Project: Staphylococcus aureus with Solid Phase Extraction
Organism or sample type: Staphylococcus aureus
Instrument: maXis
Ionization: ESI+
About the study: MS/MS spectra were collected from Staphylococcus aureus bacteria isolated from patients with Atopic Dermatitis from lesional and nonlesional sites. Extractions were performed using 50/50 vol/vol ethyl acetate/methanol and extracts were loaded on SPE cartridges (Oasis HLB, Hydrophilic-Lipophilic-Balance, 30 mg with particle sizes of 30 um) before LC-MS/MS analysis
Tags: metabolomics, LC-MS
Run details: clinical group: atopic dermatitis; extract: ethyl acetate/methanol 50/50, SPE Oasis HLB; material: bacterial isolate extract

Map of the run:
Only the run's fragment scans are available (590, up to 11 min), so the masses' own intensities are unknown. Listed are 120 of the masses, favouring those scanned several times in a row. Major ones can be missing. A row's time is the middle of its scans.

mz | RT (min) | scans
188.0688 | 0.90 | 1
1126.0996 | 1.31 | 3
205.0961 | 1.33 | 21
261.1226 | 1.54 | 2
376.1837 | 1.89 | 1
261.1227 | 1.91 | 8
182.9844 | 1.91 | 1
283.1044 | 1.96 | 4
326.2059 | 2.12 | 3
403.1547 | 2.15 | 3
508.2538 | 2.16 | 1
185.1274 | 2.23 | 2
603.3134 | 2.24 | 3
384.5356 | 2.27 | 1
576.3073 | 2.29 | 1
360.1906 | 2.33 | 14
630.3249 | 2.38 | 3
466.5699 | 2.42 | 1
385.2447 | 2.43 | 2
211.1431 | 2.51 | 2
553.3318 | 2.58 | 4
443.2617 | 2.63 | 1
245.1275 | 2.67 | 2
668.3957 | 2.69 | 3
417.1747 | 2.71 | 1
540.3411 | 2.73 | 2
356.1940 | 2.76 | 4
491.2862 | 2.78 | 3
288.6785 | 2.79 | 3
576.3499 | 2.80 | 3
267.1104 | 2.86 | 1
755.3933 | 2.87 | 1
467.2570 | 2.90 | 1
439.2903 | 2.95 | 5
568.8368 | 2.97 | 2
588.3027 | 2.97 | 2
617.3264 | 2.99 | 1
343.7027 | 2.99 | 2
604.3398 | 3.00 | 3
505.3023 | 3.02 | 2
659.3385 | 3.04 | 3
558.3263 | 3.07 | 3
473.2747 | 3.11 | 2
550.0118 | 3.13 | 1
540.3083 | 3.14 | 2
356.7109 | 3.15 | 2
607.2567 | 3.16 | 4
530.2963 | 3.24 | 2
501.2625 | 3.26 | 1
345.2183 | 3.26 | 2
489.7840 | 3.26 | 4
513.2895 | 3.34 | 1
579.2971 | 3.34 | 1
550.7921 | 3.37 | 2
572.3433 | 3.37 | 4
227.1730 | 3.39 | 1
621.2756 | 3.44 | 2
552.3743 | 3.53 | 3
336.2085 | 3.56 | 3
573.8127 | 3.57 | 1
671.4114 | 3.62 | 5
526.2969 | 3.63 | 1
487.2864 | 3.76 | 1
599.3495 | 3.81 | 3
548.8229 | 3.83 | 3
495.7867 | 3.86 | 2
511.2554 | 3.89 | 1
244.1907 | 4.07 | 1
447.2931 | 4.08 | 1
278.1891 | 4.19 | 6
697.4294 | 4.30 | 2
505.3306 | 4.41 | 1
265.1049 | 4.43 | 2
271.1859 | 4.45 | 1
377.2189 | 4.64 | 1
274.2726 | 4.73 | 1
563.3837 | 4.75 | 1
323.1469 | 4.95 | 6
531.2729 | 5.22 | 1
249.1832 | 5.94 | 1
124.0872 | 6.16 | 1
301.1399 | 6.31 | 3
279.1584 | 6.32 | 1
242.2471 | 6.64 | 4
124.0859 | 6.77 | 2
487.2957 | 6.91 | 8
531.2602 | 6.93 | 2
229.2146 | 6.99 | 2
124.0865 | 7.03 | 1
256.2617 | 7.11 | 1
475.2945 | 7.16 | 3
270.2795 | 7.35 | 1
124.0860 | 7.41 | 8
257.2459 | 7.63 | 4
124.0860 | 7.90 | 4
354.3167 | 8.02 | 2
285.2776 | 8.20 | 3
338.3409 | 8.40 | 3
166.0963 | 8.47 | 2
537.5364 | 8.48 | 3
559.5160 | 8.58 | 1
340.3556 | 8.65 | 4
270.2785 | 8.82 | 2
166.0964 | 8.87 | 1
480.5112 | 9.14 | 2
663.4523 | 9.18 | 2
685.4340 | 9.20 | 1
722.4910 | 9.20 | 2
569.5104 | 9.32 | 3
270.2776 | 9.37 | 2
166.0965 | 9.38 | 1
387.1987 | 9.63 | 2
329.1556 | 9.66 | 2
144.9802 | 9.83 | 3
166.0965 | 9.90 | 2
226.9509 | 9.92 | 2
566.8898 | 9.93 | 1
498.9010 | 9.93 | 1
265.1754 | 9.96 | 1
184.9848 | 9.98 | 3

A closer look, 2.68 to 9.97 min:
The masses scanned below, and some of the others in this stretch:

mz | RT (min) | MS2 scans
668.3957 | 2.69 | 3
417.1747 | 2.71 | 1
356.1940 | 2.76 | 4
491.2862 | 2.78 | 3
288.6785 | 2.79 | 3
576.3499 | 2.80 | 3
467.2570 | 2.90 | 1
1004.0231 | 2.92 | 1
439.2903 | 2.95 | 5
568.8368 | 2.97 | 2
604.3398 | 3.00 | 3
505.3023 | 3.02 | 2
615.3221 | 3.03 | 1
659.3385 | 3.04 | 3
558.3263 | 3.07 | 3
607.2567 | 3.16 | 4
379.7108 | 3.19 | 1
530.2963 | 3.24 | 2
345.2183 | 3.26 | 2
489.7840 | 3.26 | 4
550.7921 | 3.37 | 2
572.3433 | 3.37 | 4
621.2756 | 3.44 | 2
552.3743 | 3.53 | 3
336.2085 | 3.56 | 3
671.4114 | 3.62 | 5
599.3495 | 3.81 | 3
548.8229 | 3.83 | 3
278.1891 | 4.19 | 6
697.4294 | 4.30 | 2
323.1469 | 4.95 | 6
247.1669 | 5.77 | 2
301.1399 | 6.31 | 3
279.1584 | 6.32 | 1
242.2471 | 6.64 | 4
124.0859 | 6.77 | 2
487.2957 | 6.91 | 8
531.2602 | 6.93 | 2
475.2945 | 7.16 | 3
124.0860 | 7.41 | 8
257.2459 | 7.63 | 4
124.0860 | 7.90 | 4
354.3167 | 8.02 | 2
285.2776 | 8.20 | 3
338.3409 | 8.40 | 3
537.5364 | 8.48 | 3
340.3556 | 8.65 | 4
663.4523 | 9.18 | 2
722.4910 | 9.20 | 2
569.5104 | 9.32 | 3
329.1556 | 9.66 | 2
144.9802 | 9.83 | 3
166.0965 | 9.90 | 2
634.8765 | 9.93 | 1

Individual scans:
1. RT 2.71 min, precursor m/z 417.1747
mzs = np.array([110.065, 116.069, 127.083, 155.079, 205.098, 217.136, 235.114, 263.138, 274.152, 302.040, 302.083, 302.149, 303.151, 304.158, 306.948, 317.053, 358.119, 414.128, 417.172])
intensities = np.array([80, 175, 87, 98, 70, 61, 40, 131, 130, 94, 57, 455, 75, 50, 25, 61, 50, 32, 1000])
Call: Best ion formula, uncertain: C20H25N4O6+. The call may need more than this one scan.
Peak formulas, by exact mass:
417.172 = precursor
317.053 = C13H9N4O6+
302.149 = C16H20N3O3+
302.083 = C19H12NO3+
302.040 = C13H8N3O6+
274.152 = C15H20N3O2+
263.138 = C14H19N2O3+
235.114 = C17H15O+
205.098 = C11H13N2O2+
116.069 = C5H10NO2+
Structure candidates for C20H24N4O6 [M+H]+, most likely first:
O=C(O)CC(NC(=O)C(Cc1c[nH]c2ccccc12)NC(=O)C1CCCN1)C(=O)O 30%
not listed 70%

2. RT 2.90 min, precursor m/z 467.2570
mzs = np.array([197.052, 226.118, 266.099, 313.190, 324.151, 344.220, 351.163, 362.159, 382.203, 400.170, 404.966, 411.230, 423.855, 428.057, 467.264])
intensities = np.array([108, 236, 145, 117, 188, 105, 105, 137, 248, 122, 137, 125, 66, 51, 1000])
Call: No annotation.

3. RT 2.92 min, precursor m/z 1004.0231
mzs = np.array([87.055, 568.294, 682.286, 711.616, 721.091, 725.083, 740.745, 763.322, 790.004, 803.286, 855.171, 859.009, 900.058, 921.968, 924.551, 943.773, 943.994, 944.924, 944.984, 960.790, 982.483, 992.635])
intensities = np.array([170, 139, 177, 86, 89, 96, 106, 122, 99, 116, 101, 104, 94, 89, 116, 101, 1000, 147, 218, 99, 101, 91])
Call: Neutral losses: C2H4O2 to 943.994. By mass alone: 87.055 C3H7N2O+.

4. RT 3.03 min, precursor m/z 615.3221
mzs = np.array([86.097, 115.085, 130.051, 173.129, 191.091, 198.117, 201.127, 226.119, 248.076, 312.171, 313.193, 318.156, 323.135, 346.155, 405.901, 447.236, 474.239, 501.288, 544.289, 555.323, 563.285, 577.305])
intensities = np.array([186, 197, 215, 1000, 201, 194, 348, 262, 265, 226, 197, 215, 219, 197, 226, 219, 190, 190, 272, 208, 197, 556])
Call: By mass alone: 115.085 C5H11N2O+, 86.097 C5H12N+. Often a marker: 86.097 (leucine or isoleucine immonium); isomers are possible.

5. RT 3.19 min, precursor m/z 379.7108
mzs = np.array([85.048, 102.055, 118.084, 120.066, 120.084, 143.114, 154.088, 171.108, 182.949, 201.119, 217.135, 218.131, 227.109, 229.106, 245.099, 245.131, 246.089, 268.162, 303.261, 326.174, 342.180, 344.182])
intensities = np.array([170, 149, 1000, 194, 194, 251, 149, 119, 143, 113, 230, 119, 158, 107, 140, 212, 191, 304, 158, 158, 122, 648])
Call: By mass alone: 118.084 C5H12NO2+, 102.055 C4H8NO2+.

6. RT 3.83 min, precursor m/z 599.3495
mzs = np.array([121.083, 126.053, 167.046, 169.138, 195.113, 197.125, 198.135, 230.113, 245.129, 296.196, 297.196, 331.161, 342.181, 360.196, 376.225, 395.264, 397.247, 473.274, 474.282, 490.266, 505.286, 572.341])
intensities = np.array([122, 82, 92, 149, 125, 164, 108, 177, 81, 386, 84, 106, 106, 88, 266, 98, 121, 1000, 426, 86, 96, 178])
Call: Neutral losses: HCN to 572.341.

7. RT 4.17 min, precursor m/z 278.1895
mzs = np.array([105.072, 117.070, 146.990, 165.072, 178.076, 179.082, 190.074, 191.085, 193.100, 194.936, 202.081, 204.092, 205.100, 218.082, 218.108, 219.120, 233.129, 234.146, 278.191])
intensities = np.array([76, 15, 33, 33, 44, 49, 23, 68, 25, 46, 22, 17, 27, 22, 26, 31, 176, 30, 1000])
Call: Ion formula C20H24N+; adduct and structure open. A better scan would help confirm this.
Peak formulas, by exact mass:
278.191 = precursor
233.129 = C18H17+ (C2H7N lost)
205.100 = C16H13+ (C4H11N lost)
193.100 = C15H13+ (C5H11N lost)
191.085 = C15H11+ (C5H13N lost)
117.070 = C9H9+

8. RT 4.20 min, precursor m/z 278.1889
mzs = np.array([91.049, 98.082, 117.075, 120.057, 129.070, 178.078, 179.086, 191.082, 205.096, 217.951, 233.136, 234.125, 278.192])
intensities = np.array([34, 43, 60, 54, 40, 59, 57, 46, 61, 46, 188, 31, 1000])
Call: Ion formula C20H24N+; adduct and structure open.

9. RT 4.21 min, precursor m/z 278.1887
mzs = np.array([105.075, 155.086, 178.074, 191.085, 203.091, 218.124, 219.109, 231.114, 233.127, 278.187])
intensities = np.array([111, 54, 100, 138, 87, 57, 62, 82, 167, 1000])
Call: Ion formula C20H24N+; adduct and structure open.

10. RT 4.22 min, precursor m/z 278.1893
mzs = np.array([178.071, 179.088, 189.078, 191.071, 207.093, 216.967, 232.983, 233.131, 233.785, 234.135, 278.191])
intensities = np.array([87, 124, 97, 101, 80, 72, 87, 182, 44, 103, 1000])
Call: Ion formula C20H24N+; adduct and structure open. A better scan would help confirm this.

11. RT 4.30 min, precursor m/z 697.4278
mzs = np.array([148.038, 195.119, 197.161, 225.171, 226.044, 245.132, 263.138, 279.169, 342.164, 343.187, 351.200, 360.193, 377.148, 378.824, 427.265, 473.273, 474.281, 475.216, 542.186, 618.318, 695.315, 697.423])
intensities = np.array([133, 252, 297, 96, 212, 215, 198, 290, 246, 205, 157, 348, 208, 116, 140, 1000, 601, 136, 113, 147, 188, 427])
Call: Ion C37H57N6O7+, likely [M+H]+ of C37H56N6O7; structure open. Class: Polypeptides. A better scan would help confirm this.
Peak formulas, by exact mass:
697.423 = precursor
475.216 = C23H31N4O7+
342.164 = C15H24N3O6+
279.169 = C15H23N2O3+
263.138 = C14H19N2O3+
225.171 = C11H21N4O+
148.038 = C8H6NO2+

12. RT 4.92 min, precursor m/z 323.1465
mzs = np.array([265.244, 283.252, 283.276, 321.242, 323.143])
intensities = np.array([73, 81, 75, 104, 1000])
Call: Best ion formula, uncertain: C15H24NaO6+. A better scan would help confirm this.

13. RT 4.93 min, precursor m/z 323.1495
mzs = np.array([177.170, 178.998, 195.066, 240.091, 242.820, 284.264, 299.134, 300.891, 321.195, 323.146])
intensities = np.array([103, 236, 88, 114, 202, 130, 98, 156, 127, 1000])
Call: Best ion formula, uncertain: C15H24NaO6+. A better scan would help confirm this. Some main peaks are unassigned, so the spectrum may be mixed.

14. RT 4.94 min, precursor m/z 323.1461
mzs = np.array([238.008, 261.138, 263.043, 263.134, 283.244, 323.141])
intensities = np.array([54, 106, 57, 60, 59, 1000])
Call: Best ion formula, uncertain: C15H24NaO6+. A better scan would help confirm this.

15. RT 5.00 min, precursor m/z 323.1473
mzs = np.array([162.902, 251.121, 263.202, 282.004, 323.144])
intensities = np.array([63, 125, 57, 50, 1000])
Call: Best ion formula, uncertain: C15H24NaO6+. A better scan would help confirm this.

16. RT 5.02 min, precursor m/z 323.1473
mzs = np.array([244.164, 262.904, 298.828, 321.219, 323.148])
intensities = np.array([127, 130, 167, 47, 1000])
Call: Best ion formula, uncertain: C15H24NaO6+. A better scan would help confirm this.

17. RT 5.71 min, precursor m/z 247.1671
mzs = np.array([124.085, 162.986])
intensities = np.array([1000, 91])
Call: Best ion formula, uncertain: C12H19N6+. A better scan would help confirm this.
Peak formulas, by exact mass:
124.085 = C6H10N3+

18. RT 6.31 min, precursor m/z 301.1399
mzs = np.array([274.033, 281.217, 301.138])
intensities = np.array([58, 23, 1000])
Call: Best ion formula, uncertain: C16H22NaO4+. A better scan would help confirm this.

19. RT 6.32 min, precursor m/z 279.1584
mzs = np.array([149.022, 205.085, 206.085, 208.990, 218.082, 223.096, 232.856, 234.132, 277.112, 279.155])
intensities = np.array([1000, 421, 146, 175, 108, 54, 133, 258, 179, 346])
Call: [M+H]+ of C16H22O4; a weak lead is Dibutyl phthalate, CCCCOC(=O)c1ccccc1C(=O)OCCCC or something close to it. Class: Benzene and substituted derivatives. A better scan would help confirm this.
Peak formulas, by exact mass:
279.155 = precursor
223.096 = C12H15O4+ (C4H8 lost)
205.085 = C12H13O3+ (C4H10O lost)
149.022 = C8H5O3+
Structure candidates for C16H22O4 [M+H]+, most likely first:
Dibutyl phthalate, CCCCOC(=O)c1ccccc1C(=O)OCCCC 47%
not listed 53%

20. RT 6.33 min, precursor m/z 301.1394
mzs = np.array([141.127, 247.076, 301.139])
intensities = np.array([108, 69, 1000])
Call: Comes out with scan 19, and together they fit one molecule, C16H22O4, as [M+H]+ there and [M+Na]+ here. The ion is then C16H22NaO4+.
Peak formulas, by exact mass:
301.139 = precursor
141.127 = C9H17O+

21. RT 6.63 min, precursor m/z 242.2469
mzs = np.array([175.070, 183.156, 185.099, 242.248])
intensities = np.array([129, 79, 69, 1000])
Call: Best ion formula, uncertain: C15H32NO+. A better scan would help confirm this.

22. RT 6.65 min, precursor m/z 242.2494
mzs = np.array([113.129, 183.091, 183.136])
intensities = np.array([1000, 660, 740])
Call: Best ion formula, uncertain: C15H32NO+. A better scan would help confirm this.

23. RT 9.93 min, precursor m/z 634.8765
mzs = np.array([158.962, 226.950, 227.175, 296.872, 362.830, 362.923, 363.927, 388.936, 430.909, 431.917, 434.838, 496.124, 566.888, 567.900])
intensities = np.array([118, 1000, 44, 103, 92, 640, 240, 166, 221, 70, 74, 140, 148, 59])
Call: Likely salt cluster ion.

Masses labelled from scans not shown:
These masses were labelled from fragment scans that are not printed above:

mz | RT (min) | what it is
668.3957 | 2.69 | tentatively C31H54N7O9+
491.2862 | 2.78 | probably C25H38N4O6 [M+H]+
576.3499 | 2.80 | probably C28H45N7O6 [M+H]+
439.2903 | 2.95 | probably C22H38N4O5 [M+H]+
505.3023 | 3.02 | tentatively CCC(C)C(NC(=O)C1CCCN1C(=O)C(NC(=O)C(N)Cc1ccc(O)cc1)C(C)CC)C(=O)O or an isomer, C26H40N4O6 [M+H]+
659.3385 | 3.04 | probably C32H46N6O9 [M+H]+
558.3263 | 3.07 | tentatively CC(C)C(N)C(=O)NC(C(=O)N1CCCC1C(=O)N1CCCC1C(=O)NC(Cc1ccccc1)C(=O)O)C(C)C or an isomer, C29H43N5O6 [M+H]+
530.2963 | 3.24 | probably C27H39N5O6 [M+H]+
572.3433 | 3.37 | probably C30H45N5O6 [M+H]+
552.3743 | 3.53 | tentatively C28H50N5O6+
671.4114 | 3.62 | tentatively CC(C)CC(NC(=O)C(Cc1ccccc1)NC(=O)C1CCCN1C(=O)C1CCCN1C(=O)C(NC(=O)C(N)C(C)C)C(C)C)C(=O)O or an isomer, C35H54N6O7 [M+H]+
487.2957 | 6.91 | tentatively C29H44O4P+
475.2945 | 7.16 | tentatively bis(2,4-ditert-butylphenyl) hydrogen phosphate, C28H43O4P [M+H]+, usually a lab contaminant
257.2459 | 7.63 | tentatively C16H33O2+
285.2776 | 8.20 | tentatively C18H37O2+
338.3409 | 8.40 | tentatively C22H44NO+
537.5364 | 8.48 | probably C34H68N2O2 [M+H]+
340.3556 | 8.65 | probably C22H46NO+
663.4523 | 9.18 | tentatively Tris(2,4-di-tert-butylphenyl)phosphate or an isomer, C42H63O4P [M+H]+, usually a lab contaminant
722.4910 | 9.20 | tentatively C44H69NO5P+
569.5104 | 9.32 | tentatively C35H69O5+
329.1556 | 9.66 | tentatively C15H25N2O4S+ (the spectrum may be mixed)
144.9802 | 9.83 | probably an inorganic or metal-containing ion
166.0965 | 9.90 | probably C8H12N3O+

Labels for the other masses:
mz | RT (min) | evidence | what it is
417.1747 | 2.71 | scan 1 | tentatively C20H25N4O6+
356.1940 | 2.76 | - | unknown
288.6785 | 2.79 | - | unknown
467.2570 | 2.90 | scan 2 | unknown
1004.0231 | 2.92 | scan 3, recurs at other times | unknown (perhaps background, or a peak's tail)
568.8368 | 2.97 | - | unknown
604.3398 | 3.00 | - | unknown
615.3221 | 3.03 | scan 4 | unknown
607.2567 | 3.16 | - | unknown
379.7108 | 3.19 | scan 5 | unknown
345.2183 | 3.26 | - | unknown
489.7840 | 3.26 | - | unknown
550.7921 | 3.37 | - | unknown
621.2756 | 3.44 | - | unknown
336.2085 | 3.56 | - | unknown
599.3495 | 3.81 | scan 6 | unknown
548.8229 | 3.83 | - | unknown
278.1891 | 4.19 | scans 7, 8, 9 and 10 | probably C20H24N+
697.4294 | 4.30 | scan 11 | probably C37H56N6O7 [M+H]+
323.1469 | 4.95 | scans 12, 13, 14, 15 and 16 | tentatively C15H24NaO6+
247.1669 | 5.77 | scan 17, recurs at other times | tentatively C12H19N6+ (perhaps background, or a peak's tail)
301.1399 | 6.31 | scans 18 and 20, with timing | probably [M+Na]+ of the molecule that gives 279.1584 (tentatively Dibutyl phthalate or an isomer), usually a lab contaminant
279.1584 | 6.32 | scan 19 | tentatively Dibutyl phthalate or an isomer, C16H22O4 [M+H]+, usually a lab contaminant
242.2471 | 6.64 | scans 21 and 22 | tentatively C15H32NO+
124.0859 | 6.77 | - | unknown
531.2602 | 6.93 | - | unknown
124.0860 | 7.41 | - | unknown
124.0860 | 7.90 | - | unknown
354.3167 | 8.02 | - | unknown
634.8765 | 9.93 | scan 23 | probably a salt cluster ion

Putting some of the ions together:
- At 6.32 min, 2 masses probably come from one molecule, tentatively Dibutyl phthalate or an isomer (C16H22O4), usually a lab contaminant: 279.1584 [M+H]+ and 301.1399 [M+Na]+.